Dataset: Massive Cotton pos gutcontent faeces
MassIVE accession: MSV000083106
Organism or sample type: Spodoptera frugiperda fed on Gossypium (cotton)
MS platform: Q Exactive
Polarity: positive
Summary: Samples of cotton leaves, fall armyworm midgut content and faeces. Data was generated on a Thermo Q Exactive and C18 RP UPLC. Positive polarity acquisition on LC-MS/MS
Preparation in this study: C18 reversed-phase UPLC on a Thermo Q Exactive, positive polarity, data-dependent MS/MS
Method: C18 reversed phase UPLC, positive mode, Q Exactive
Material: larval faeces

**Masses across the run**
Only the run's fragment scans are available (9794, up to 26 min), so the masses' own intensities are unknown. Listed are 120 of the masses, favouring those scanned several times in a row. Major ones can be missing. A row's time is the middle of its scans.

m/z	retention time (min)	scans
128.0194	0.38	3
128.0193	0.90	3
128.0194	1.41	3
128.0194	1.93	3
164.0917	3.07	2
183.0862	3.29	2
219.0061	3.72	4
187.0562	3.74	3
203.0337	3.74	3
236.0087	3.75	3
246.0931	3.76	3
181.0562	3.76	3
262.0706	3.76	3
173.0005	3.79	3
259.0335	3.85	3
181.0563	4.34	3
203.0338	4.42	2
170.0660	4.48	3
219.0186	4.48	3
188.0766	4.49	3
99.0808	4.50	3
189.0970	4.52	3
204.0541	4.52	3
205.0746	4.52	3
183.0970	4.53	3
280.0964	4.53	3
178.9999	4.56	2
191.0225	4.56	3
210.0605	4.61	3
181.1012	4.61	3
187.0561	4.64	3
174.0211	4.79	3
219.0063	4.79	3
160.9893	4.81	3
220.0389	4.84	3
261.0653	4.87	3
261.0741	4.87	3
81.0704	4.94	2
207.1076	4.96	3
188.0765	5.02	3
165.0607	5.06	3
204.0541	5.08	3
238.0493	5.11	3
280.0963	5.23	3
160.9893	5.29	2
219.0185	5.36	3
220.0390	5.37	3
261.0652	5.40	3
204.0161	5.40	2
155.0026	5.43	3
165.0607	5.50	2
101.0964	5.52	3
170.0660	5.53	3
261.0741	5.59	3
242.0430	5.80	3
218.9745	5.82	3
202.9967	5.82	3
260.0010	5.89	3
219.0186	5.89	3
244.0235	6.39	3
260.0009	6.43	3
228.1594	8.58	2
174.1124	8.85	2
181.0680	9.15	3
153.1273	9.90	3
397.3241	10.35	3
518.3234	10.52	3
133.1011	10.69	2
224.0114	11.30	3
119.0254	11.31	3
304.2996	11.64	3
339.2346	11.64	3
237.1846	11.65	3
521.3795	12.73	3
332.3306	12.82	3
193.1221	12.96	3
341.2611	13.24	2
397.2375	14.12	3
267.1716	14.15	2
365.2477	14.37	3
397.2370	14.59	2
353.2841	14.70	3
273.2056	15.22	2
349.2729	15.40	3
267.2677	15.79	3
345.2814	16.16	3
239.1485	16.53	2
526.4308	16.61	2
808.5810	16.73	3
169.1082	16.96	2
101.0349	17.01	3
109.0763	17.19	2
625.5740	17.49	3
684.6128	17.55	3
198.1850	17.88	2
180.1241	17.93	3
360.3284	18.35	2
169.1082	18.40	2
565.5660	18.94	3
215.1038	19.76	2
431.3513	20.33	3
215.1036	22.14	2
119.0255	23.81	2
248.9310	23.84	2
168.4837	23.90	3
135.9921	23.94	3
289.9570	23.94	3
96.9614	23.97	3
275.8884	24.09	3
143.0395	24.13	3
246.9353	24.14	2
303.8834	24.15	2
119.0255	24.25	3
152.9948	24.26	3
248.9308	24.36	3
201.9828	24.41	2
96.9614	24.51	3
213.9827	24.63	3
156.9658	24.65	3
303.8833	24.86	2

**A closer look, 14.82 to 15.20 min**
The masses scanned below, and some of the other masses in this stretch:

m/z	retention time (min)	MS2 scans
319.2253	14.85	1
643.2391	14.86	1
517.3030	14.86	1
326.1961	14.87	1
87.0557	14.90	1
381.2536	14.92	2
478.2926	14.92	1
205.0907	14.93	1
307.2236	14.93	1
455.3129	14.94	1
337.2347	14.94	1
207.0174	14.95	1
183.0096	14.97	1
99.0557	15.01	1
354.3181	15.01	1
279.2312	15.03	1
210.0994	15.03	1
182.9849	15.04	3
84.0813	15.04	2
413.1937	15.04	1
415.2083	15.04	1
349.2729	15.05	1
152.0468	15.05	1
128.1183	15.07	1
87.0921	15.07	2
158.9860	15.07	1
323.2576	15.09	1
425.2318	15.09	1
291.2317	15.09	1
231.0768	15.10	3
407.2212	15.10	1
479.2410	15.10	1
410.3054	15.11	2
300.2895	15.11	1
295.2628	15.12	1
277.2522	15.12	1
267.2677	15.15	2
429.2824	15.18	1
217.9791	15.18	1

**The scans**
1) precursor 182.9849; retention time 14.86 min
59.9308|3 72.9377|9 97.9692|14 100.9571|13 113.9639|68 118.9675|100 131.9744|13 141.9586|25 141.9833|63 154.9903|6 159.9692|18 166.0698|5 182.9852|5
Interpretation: Reads as inorganic or metal-containing ion. Confidence 0.80.

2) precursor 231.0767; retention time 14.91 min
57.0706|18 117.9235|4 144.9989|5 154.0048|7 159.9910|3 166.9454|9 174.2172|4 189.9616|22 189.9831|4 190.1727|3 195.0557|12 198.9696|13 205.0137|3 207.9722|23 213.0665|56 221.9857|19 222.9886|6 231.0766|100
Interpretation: Mass differences fit H2O to 213.0665, 2 H2O to 195.0557.

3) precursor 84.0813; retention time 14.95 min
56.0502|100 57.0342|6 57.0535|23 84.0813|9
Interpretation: Ion formula C5H10N+; adduct and structure open. Confidence 0.91.
Peak assignments: m/z 56.0502 C3H6N+ (loss of C2H4) | m/z 84.0813 C5H10N+ (precursor)
Possible structures for C5H9N [M+H]+ (probability): Pentanenitrile, CCCCC#N (18%) | 2-methyl-3-methylideneazetidine, C=C1CNC1C (4%) | not listed (78%)

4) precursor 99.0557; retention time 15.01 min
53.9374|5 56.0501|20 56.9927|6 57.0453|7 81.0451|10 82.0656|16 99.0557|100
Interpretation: C4H7N2O+; most likely C4H6N2O as [M+H]+. No structure assigned. Confidence 0.85.
Peak assignments: m/z 56.0501 C3H6N+ (loss of HNCO) | m/z 57.0453 C2H5N2+ (loss of C2H2O) | m/z 81.0451 C4H5N2+ (loss of H2O) | m/z 99.0557 C4H7N2O+ (precursor)

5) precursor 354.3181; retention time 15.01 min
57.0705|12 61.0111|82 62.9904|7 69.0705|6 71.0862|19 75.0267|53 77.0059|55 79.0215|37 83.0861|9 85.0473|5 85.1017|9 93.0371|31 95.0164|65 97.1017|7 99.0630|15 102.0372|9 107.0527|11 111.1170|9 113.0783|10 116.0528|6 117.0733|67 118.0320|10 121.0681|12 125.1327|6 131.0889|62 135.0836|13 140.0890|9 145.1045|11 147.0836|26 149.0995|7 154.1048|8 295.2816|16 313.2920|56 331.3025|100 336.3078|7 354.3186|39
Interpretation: By mass alone: 125.1327 C9H17+, 111.1170 C8H15+, 97.1017 C7H13+, 85.1017 C6H13+, 83.0861 C6H11+, 71.0862 C5H11+, 69.0705 C5H9+, 57.0705 C4H9+.

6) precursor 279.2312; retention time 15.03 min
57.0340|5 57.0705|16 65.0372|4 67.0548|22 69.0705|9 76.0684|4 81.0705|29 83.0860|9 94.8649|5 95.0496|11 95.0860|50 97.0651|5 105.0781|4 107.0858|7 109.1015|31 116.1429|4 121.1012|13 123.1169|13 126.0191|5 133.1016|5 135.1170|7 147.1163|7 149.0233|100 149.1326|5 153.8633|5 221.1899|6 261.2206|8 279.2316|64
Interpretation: Ion formula C18H31O2+; adduct and structure open. Confidence 1.00. Likely class: Fatty Acyls.
Peak assignments: m/z 57.0340 C3H5O+ | m/z 57.0705 C4H9+ | m/z 67.0548 C5H7+ | m/z 69.0705 C5H9+ | m/z 81.0705 C6H9+ (loss of C12H22O2) | m/z 83.0860 C6H11+ (loss of C12H20O2) | m/z 95.0496 C6H7O+ (loss of C12H24O) | m/z 95.0860 C7H11+ (loss of C11H20O2) | m/z 97.0651 C6H9O+ (loss of C12H22O) | m/z 107.0858 C8H11+ (loss of C10H20O2) | m/z 109.1015 C8H13+ (loss of C10H18O2) | m/z 121.1012 C9H13+ (loss of C9H18O2) | m/z 123.1169 C9H15+ (loss of C9H16O2) | m/z 133.1016 C10H13+ (loss of C8H18O2) | m/z 135.1170 C10H15+ (loss of C8H16O2) | m/z 147.1163 C11H15+ (loss of C7H16O2) | m/z 149.1326 C11H17+ (loss of C7H14O2) | m/z 221.1899 C15H25O+ (loss of C3H6O) | m/z 279.2316 C18H31O2+ (precursor)

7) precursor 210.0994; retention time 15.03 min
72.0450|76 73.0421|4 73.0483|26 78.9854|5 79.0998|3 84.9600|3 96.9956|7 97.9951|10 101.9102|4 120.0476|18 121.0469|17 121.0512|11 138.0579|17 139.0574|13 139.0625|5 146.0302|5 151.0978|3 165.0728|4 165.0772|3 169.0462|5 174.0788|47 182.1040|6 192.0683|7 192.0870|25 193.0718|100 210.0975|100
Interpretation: Ion formula probably C7H16NO6+. Confidence 0.85.
Peak assignments: m/z 72.0450 C3H6NO+ (loss of C4H10O5) | m/z 192.0870 C7H14NO5+ (loss of H2O) | m/z 193.0718 C7H13O6+ (loss of NH3) | m/z 210.0975 C7H16NO6+ (precursor)

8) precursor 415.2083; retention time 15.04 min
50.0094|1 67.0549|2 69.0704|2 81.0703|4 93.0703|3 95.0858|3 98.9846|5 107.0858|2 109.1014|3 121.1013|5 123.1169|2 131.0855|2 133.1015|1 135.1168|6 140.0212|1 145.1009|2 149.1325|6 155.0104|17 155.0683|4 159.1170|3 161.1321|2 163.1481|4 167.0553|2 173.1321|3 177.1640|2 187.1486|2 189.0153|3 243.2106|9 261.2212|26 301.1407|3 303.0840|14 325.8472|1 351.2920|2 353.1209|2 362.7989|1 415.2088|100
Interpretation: C22H32NaO6+; most likely C22H32O6 as [M+Na]+. No structure assigned. Confidence 0.90.
Peak assignments: m/z 67.0549 C5H7+ | m/z 69.0704 C5H9+ | m/z 81.0703 C6H9+ | m/z 93.0703 C7H9+ | m/z 95.0858 C7H11+ | m/z 107.0858 C8H11+ | m/z 109.1014 C8H13+ | m/z 121.1013 C9H13+ | m/z 123.1169 C9H15+ | m/z 131.0855 C10H11+ | m/z 133.1015 C10H13+ | m/z 135.1168 C10H15+ | m/z 145.1009 C11H13+ | m/z 149.1325 C11H17+ | m/z 155.0683 C6H12NaO3+ | m/z 159.1170 C12H15+ | m/z 161.1321 C12H17+ | m/z 163.1481 C12H19+ | m/z 167.0553 C5H11O6+ | m/z 173.1321 C13H17+ | m/z 177.1640 C13H21+ | m/z 187.1486 C14H19+ | m/z 243.2106 C18H27+ (loss of C4H5NaO6) | m/z 261.2212 C18H29O+ (loss of C4H3NaO5) | m/z 301.1407 C16H22NaO4+ (loss of C6H10O2) | m/z 303.0840 C14H16NaO6+ (loss of C8H16) | m/z 415.2088 C22H32NaO6+ (precursor)

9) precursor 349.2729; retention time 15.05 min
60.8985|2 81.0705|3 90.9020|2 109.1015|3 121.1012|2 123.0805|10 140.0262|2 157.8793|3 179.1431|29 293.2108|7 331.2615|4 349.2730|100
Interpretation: Ion formula C22H37O3+; adduct and structure open. Confidence 0.99.
Peak assignments: m/z 81.0705 C6H9+ | m/z 109.1015 C8H13+ | m/z 121.1012 C9H13+ | m/z 123.0805 C8H11O+ | m/z 179.1431 C12H19O+ (loss of C10H18O2) | m/z 293.2108 C18H29O3+ (loss of C4H8) | m/z 349.2730 C22H37O3+ (precursor)

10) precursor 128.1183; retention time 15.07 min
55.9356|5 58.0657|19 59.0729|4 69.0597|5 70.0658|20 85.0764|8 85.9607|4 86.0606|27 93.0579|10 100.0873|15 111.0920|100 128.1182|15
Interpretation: Ion formula C6H14N3+; adduct and structure open. Confidence 1.00.
Peak assignments: m/z 58.0657 C3H8N+ (loss of C3H6N2) | m/z 70.0658 C4H8N+ (loss of C2H6N2) | m/z 85.0764 C4H9N2+ (loss of C2H5N) | m/z 100.0873 C4H10N3+ (loss of C2H4) | m/z 111.0920 C6H11N2+ (loss of NH3) | m/z 128.1182 C6H14N3+ (precursor)
Possible structures for C6H13N3 [M+H]+ (probability): 3-(3-aminopropylamino)propanenitrile, N#CCCNCCCN (10%) | (2-methyl-1,4,5,6-tetrahydropyrimidin-6-yl)methanamine, CC1=NCCC(CN)N1 (6%) | not listed (84%)

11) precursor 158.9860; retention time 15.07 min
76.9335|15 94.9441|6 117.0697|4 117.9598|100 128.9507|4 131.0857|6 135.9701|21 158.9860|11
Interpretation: Reads as inorganic or metal-containing ion. Confidence 0.80.

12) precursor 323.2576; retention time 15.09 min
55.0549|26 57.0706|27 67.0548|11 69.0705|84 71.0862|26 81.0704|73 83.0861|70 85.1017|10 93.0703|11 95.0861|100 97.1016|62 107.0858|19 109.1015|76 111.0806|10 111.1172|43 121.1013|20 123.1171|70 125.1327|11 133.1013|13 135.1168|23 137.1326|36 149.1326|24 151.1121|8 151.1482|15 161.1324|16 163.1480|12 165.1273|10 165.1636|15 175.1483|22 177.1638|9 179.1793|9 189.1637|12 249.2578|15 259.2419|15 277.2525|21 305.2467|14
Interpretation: Ion formula C20H35O3+; adduct and structure open. Confidence 1.00.
Peak assignments: m/z 55.0549 C4H7+ | m/z 57.0706 C4H9+ | m/z 67.0548 C5H7+ | m/z 69.0705 C5H9+ | m/z 71.0862 C5H11+ | m/z 81.0704 C6H9+ | m/z 83.0861 C6H11+ | m/z 85.1017 C6H13+ | m/z 93.0703 C7H9+ | m/z 95.0861 C7H11+ | m/z 97.1016 C7H13+ | m/z 107.0858 C8H11+ | m/z 109.1015 C8H13+ | m/z 111.0806 C7H11O+ | m/z 111.1172 C8H15+ | m/z 121.1013 C9H13+ | m/z 123.1171 C9H15+ | m/z 125.1327 C9H17+ (loss of C11H18O3) | m/z 133.1013 C10H13+ (loss of C10H22O3) | m/z 135.1168 C10H15+ (loss of C10H20O3) | m/z 137.1326 C10H17+ (loss of C10H18O3) | m/z 149.1326 C11H17+ (loss of C9H18O3) | m/z 151.1121 C10H15O+ (loss of C10H20O2) | m/z 151.1482 C11H19+ (loss of C9H16O3) | m/z 161.1324 C12H17+ (loss of C8H18O3) | m/z 163.1480 C12H19+ (loss of C8H16O3) | m/z 165.1273 C11H17O+ (loss of C9H18O2) | m/z 165.1636 C12H21+ (loss of C8H14O3) | m/z 175.1483 C13H19+ (loss of C7H16O3) | m/z 177.1638 C13H21+ (loss of C7H14O3) | m/z 179.1793 C13H23+ (loss of C7H12O3) | m/z 189.1637 C14H21+ (loss of C6H14O3) | m/z 249.2578 C18H33+ (loss of C2H2O3) | m/z 259.2419 C19H31+ (loss of CH2O2 + H2O) | m/z 277.2525 C19H33O+ (loss of CH2O2)

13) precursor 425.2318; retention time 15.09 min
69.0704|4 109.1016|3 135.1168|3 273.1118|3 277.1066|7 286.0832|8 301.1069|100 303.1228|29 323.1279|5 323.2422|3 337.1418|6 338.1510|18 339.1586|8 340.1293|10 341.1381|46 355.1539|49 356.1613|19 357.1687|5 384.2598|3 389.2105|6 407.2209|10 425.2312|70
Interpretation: Ion formula C26H33O5+; adduct and structure open. Confidence 0.95.
Peak assignments: m/z 69.0704 C5H9+ | m/z 301.1069 C17H17O5+ (loss of C9H16) | m/z 303.1228 C17H19O5+ (loss of C9H14) | m/z 323.1279 C20H19O4+ (loss of C6H14O) | m/z 338.1510 C21H22O4+• | m/z 341.1381 C20H21O5+ (loss of C6H12) | m/z 355.1539 C21H23O5+ (loss of C5H10) | m/z 425.2312 C26H33O5+ (precursor)
Possible structures for C26H32O5 [M+H]+ (probability): Neomarinone, CC(=CCC1(C)c2c(O)cc3c(c2OC1C)C(O)=C(C)C(=O)C3=O)C1(C)CCCC1C (8%) | COc1c(O)c(C=O)c2c(c1C(C)C)C(=O)C1(C)C(CC=C(C)C1CC=C(C)C)C2=O (6%) | not listed (86%)

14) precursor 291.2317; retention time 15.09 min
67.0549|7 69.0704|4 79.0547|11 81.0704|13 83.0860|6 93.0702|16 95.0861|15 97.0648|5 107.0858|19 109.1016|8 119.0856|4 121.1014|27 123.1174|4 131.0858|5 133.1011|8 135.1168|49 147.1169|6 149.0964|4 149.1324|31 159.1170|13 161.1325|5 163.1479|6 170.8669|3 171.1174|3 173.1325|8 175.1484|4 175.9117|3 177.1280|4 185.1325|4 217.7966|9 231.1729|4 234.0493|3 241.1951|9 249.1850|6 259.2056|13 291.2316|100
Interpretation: Ion formula C19H31O2+; adduct and structure open. Confidence 1.00.
Peak assignments: m/z 67.0549 C5H7+ | m/z 69.0704 C5H9+ | m/z 79.0547 C6H7+ | m/z 81.0704 C6H9+ | m/z 83.0860 C6H11+ | m/z 93.0702 C7H9+ (loss of C12H22O2) | m/z 95.0861 C7H11+ (loss of C12H20O2) | m/z 97.0648 C6H9O+ (loss of C13H22O) | m/z 107.0858 C8H11+ (loss of C11H20O2) | m/z 109.1016 C8H13+ (loss of C11H18O2) | m/z 119.0856 C9H11+ (loss of C10H20O2) | m/z 121.1014 C9H13+ (loss of C10H18O2) | m/z 123.1174 C9H15+ (loss of C10H16O2) | m/z 131.0858 C10H11+ (loss of C9H20O2) | m/z 133.1011 C10H13+ (loss of C9H18O2) | m/z 135.1168 C10H15+ (loss of C9H16O2) | m/z 147.1169 C11H15+ (loss of C8H16O2) | m/z 149.0964 C10H13O+ (loss of C9H18O) | m/z 149.1324 C11H17+ (loss of C8H14O2) | m/z 159.1170 C12H15+ (loss of C7H16O2) | m/z 161.1325 C12H17+ (loss of C7H14O2) | m/z 163.1479 C12H19+ (loss of C7H12O2) | m/z 173.1325 C13H17+ (loss of C6H14O2) | m/z 175.1484 C13H19+ (loss of C6H12O2) | m/z 177.1280 C12H17O+ (loss of C7H14O) | m/z 241.1951 C18H25+ | m/z 249.1850 C16H25O2+ (loss of C3H6) | m/z 259.2056 C18H27O+ (loss of CH4O) | m/z 291.2316 C19H31O2+ (precursor)

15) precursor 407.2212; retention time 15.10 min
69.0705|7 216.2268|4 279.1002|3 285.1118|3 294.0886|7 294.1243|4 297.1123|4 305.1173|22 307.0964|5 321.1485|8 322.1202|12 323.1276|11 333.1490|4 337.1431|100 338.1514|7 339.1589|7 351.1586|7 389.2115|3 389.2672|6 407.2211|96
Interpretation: Ion formula C26H31O4+; adduct and structure open. Confidence 0.99.
Peak assignments: m/z 69.0705 C5H9+ | m/z 305.1173 C20H17O3+ (loss of C6H14O) | m/z 307.0964 C19H15O4+ (loss of C7H16) | m/z 321.1485 C21H21O3+ (loss of C5H10O) | m/z 322.1202 C20H18O4+• | m/z 323.1276 C20H19O4+ (loss of C6H12) | m/z 333.1490 C22H21O3+ (loss of C4H10O) | m/z 337.1431 C21H21O4+ (loss of C5H10) | m/z 339.1589 C21H23O4+ (loss of C5H8) | m/z 407.2211 C26H31O4+ (precursor)

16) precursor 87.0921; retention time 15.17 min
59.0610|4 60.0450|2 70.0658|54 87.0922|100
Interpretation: Tentatively Piperazine, C1CNCCN1 (C4H10N2, [M+H]+). Confidence 0.69.
Peak assignments: m/z 59.0610 C2H7N2+ (loss of C2H4) | m/z 70.0658 C4H8N+ (loss of NH3) | m/z 87.0922 C4H11N2+ (precursor)
Possible structures for C4H10N2 [M+H]+ (probability): Piperazine, C1CNCCN1 (69%) | pyrrolidin-3-amine, NC1CCNC1 (4%) | not listed (27%)

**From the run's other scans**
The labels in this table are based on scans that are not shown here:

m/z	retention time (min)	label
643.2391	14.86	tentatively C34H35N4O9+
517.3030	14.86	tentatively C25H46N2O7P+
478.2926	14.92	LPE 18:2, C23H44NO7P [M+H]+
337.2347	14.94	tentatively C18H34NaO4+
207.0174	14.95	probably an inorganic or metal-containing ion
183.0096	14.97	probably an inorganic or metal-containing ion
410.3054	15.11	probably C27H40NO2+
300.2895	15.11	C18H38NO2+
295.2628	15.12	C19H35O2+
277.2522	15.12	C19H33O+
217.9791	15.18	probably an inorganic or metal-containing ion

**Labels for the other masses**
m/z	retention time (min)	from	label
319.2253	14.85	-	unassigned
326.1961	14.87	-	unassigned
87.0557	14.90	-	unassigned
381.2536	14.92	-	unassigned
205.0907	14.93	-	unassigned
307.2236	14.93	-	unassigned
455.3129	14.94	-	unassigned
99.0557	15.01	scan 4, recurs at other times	probably C4H6N2O [M+H]+ (perhaps background, or a peak's tail)
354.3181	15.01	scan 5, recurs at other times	unassigned (perhaps background, or a peak's tail)
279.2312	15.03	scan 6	C18H31O2+
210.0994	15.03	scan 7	tentatively C7H16NO6+
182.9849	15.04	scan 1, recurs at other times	probably an inorganic or metal-containing ion (perhaps background, or a peak's tail)
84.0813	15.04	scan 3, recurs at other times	C5H10N+ (perhaps background, or a peak's tail)
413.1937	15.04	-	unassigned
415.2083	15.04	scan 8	probably C22H32O6 [M+Na]+
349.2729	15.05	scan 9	C22H37O3+
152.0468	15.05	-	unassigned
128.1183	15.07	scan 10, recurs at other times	C6H14N3+ (perhaps background, or a peak's tail)
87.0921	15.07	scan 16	tentatively Piperazine, C4H10N2 [M+H]+
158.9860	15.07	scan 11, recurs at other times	probably an inorganic or metal-containing ion (perhaps background, or a peak's tail)
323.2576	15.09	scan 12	C20H35O3+
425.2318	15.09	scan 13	C26H33O5+
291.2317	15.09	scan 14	C19H31O2+
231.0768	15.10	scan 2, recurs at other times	unassigned (perhaps background, or a peak's tail)
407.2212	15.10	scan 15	C26H31O4+
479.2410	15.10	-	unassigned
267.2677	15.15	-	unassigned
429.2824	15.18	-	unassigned